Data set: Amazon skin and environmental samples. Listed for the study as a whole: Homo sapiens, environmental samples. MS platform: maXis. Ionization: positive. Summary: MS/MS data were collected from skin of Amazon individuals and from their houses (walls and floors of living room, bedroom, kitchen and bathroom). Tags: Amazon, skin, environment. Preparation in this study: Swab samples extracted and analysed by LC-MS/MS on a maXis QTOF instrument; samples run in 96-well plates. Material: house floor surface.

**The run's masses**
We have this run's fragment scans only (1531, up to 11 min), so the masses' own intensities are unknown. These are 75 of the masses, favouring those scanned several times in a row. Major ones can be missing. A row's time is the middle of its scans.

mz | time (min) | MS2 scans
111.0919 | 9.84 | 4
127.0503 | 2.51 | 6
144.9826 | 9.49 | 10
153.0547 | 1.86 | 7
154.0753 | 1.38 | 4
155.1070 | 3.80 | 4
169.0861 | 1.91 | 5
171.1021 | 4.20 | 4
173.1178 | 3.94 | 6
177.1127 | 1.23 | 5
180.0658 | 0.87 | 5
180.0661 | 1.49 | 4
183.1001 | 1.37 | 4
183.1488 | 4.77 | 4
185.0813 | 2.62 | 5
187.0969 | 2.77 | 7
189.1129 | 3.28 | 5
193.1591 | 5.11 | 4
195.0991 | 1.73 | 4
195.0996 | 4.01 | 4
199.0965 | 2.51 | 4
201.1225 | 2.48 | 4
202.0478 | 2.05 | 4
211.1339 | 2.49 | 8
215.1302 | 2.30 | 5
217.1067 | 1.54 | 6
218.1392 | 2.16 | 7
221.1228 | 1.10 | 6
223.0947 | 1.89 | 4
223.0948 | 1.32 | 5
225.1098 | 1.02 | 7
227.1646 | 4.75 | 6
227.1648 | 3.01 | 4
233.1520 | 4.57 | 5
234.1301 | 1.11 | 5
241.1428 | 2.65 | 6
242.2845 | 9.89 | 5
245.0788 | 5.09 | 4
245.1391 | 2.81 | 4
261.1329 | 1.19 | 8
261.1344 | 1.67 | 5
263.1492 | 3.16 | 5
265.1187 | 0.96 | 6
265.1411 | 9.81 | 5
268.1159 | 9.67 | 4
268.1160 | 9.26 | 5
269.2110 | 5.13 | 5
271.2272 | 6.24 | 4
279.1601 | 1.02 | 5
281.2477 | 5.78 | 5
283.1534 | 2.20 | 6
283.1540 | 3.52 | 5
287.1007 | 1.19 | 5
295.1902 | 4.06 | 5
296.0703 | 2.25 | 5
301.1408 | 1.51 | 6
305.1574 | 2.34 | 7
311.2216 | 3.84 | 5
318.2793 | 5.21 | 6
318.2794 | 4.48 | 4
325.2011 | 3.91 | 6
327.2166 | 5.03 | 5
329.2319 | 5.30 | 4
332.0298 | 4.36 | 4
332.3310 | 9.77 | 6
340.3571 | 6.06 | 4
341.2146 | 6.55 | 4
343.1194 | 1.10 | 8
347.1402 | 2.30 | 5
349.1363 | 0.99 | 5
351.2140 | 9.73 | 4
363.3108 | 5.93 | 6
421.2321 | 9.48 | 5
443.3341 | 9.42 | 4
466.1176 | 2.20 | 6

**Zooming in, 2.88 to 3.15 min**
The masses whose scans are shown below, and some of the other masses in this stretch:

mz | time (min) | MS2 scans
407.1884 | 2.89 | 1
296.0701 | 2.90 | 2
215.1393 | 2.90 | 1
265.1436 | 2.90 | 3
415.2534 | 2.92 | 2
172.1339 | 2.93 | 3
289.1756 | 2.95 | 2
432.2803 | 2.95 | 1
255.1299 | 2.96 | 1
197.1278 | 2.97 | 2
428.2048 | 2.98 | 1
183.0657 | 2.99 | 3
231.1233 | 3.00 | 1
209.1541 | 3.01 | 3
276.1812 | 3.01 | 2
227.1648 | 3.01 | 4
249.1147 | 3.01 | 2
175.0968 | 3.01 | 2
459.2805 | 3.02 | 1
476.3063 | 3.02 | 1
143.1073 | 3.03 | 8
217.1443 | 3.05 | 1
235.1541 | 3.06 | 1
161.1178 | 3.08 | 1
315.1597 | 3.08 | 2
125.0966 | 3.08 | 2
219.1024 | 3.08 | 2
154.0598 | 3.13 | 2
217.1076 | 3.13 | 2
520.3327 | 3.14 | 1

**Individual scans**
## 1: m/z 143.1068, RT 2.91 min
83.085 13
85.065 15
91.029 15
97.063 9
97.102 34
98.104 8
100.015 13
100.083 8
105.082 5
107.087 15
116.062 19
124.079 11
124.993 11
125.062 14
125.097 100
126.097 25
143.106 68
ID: Ion C8H15O2+, likely [M+H]+ of C8H14O2; structure open. Confidence 0.85.
Annotated peaks:
- 83.085: C6H11+
- 85.065: C5H9O+
- 97.102: C7H13+
- 125.097: C8H13O+
- 143.106: precursor
Chance of each structure for C8H14O2 [M+H]+:
- CCCC1CCCC(=O)O1 (16%)
- gamma-Octanolactone, CCCCC1CCC(=O)O1 (9%)
- 4-butyloxolan-2-one, CCCCC1COC(=O)C1 (3%)
- something else (72%)

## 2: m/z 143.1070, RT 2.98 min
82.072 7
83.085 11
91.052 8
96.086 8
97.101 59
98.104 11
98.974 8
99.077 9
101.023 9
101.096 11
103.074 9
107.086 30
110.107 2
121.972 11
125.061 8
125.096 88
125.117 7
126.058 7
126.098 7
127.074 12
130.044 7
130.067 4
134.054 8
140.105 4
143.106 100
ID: The ion is C8H15O2+. Confidence 1.00.
Annotated peaks:
- 83.085: C6H11+
- 97.101: C7H13+
- 101.096: C6H13O+
- 103.074: C5H11O2+
- 107.086: C8H11+
- 125.096: C8H13O+
- 143.106: precursor
Chance of each structure for C8H14O2 [M+H]+:
- CCCC1CCCC(=O)O1 (29%)
- gamma-Octanolactone, CCCCC1CCC(=O)O1 (6%)
- 6,7-dimethyloxepan-2-one, CC1CCCC(=O)OC1C (4%)
- something else (61%)

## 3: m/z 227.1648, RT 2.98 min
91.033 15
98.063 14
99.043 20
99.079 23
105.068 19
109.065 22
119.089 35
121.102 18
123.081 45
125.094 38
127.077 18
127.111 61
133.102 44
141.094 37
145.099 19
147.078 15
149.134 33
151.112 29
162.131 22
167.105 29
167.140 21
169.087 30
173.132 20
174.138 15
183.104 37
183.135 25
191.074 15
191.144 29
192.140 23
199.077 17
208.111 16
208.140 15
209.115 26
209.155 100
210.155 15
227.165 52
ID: The ion is C13H23O3+.

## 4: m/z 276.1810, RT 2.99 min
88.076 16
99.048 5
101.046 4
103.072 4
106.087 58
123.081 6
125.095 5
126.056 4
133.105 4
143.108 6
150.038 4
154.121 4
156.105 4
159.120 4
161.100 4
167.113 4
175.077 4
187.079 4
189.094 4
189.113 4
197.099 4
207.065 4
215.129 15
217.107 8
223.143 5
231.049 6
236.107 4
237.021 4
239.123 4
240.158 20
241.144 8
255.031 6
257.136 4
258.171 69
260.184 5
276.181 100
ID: Ion C13H26NO5+, likely [M+H]+ of C13H25NO5; structure open. Confidence 0.98.
Annotated peaks:
- 88.076: C4H10NO+
- 106.087: C4H12NO2+
- 123.081: C8H11O+
- 125.095: C8H13O+
- 126.056: C6H8NO2+
- 143.108: C8H15O2+
- 189.113: C9H17O4+
- 215.129: C11H19O4+
- 217.107: C10H17O5+
- 240.158: C13H22NO3+
- 241.144: C13H21O4+
- 258.171: C13H24NO4+
- 276.181: precursor
Chance of each structure for C13H25NO5 [M+H]+:
- O=C(O)CCCCCCCC(=O)OCCNCCO (in silico) (11%)
- O=C(O)CCCCCCCC(=O)N(CCO)CCO (in silico) (10%)
- something else (79%)

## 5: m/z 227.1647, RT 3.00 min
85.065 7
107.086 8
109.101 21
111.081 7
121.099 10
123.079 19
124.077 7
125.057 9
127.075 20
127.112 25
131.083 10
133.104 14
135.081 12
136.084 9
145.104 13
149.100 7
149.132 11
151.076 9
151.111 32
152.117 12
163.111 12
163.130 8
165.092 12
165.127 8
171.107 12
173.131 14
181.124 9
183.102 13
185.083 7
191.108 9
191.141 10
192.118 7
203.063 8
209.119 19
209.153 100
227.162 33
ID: The ion is C13H23O3+. Confidence 0.99.
Annotated peaks:
- 85.065: C5H9O+
- 107.086: C8H11+
- 109.101: C8H13+
- 111.081: C7H11O+
- 127.075: C7H11O2+
- 127.112: C8H15O+
- 149.132: C11H17+
- 151.111: C10H15O+
- 163.111: C11H15O+
- 165.127: C11H17O+
- 183.102: C10H15O3+
- 209.153: C13H21O2+
- 227.162: precursor

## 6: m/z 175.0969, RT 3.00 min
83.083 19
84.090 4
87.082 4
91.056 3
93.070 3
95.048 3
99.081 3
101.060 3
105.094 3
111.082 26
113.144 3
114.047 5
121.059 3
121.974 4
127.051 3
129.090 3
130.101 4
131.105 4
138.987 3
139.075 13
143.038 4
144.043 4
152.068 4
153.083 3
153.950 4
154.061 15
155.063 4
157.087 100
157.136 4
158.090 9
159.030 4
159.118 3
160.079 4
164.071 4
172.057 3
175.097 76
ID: The ion is C8H15O4+. A better scan would help confirm this.

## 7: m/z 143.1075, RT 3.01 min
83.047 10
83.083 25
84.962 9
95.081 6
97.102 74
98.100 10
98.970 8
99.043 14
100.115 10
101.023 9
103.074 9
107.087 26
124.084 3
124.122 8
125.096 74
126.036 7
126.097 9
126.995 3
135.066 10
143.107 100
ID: The ion is C8H15O2+. A better scan would help confirm this. Confidence 0.98.
Annotated peaks:
- 97.102: C7H13+
- 99.043: C5H7O2+
- 125.096: C8H13O+
- 143.107: precursor
Chance of each structure for C8H14O2 [M+H]+:
- CCCC1CCCC(=O)O1 (26%)
- gamma-Octanolactone, CCCCC1CCC(=O)O1 (5%)
- 6,7-dimethyloxepan-2-one, CC1CCCC(=O)OC1C (4%)
- something else (65%)

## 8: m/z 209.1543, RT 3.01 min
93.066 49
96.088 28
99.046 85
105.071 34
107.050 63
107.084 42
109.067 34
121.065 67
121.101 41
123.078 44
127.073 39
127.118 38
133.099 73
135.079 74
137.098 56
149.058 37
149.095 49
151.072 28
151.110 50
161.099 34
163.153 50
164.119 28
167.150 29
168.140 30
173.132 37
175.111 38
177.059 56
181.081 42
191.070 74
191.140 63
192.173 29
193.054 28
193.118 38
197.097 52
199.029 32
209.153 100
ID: The ion is C13H21O2+. Much of the strong signal is not assigned to this ion.

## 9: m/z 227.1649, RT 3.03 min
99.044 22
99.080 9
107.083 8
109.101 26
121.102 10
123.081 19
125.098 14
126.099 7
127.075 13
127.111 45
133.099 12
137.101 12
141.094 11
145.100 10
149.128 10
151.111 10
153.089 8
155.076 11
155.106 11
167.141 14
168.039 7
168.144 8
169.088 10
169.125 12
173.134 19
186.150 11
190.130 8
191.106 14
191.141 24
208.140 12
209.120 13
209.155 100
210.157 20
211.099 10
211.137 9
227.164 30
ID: Ion C13H23O3+, likely [M+H]+ of C13H22O3; structure open. Confidence 0.91.
Annotated peaks:
- 99.044: C5H7O2+
- 99.080: C6H11O+
- 109.101: C8H13+
- 121.102: C9H13+
- 123.081: C8H11O+
- 127.075: C7H11O2+
- 127.111: C8H15O+
- 151.111: C10H15O+
- 155.106: C9H15O2+
- 173.134: C13H17+
- 209.155: C13H21O2+
- 227.164: precursor

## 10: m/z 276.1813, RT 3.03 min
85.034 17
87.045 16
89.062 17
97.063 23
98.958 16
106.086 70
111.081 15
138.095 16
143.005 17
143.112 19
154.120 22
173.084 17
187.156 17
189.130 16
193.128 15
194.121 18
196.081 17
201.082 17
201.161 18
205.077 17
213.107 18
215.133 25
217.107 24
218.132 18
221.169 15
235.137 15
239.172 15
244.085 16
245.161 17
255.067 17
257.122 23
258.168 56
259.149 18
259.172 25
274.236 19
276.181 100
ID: Ion C13H26NO5+, likely [M+H]+ of C13H25NO5; structure open. Much of the strong signal is not assigned to this ion.

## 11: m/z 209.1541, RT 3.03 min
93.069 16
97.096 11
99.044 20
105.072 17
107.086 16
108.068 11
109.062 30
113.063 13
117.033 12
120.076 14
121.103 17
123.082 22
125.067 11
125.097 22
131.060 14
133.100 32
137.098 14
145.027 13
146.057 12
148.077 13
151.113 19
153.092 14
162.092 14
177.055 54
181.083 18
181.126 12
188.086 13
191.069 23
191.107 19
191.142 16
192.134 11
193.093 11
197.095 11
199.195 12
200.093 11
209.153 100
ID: The ion is C13H21O2+. A better scan would help confirm this. Much of the strong signal is not assigned to this ion.

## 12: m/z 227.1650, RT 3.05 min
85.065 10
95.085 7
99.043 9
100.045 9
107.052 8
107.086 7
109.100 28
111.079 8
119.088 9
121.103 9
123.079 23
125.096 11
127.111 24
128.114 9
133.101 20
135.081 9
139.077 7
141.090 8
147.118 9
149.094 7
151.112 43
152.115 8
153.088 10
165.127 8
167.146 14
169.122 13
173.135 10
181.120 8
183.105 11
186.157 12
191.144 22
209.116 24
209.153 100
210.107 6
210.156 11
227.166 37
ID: The ion is C13H23O3+. Confidence 1.00.
Annotated peaks:
- 85.065: C5H9O+
- 95.085: C7H11+
- 107.086: C8H11+
- 125.096: C8H13O+
- 127.111: C8H15O+
- 133.101: C10H13+
- 141.090: C8H13O2+
- 151.112: C10H15O+
- 165.127: C11H17O+
- 169.122: C10H17O2+
- 191.144: C13H19O+
- 209.153: C13H21O2+
- 227.166: precursor

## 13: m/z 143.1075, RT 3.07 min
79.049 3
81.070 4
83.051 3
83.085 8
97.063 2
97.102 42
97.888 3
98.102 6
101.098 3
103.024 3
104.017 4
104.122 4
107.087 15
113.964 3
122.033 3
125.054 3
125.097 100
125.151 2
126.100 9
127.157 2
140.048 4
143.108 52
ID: Ion C8H15O2+, likely [M+H]+ of C8H14O2; structure open. A better scan would help confirm this. Confidence 0.91.
Annotated peaks:
- 83.085: C6H11+
- 97.102: C7H13+
- 125.097: C8H13O+
- 143.108: precursor
Chance of each structure for C8H14O2 [M+H]+:
- gamma-Octanolactone, CCCCC1CCC(=O)O1 (9%)
- CCCC1CCCC(=O)O1 (4%)
- something else (87%)

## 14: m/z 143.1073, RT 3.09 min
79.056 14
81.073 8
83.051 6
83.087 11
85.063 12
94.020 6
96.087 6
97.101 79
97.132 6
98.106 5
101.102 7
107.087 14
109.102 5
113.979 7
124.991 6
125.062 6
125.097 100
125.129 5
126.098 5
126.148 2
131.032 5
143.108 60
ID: Ion C8H15O2+, likely [M+H]+ of C8H14O2; structure open. A better scan would help confirm this. Confidence 0.73.
Annotated peaks:
- 97.101: C7H13+
- 125.097: C8H13O+
- 143.108: precursor

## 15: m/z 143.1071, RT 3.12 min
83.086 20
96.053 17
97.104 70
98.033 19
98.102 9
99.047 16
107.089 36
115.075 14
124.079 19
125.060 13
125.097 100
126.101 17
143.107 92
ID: The ion is C8H15O2+. A better scan would help confirm this.

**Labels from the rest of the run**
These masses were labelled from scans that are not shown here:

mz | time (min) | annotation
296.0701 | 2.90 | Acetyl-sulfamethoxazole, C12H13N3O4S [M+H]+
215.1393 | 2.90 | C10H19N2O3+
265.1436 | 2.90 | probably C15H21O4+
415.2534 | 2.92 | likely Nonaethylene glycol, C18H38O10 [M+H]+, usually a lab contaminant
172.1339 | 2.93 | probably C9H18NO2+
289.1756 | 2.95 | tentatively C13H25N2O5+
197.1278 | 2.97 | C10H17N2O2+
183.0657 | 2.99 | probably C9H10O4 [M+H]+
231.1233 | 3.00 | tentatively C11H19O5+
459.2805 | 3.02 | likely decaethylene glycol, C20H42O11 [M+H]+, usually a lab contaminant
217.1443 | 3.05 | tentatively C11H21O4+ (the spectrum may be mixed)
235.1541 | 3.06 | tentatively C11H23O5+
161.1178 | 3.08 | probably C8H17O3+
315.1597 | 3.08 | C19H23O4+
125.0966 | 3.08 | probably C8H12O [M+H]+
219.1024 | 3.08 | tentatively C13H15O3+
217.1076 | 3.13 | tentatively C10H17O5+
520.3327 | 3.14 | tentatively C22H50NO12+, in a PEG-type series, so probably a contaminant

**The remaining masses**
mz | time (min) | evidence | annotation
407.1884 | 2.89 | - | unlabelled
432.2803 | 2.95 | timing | probably [M+NH4]+ of the molecule that gives 415.2534 (likely Nonaethylene glycol), usually a lab contaminant
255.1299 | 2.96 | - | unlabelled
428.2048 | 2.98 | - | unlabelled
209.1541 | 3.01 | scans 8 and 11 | probably C13H21O2+ (the spectrum may be mixed)
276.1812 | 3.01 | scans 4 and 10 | probably C13H25NO5 [M+H]+
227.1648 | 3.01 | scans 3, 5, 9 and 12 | probably C13H22O3 [M+H]+
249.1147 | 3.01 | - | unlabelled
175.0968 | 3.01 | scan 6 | probably C8H15O4+
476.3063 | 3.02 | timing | probably [M+NH4]+ of the molecule that gives 459.2805 (likely decaethylene glycol), usually a lab contaminant
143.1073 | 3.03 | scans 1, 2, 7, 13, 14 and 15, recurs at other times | probably C8H14O2 [M+H]+ (perhaps background, or a peak's tail)
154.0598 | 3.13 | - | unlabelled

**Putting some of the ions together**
- At 2.92 min, 2 masses probably come from one molecule, likely Nonaethylene glycol (C18H38O10), usually a lab contaminant: 415.2534 [M+H]+ and 432.2803 [M+NH4]+.
- At 3.02 min, 2 masses probably come from one molecule, likely decaethylene glycol (C20H42O11), usually a lab contaminant: 459.2805 [M+H]+ and 476.3063 [M+NH4]+.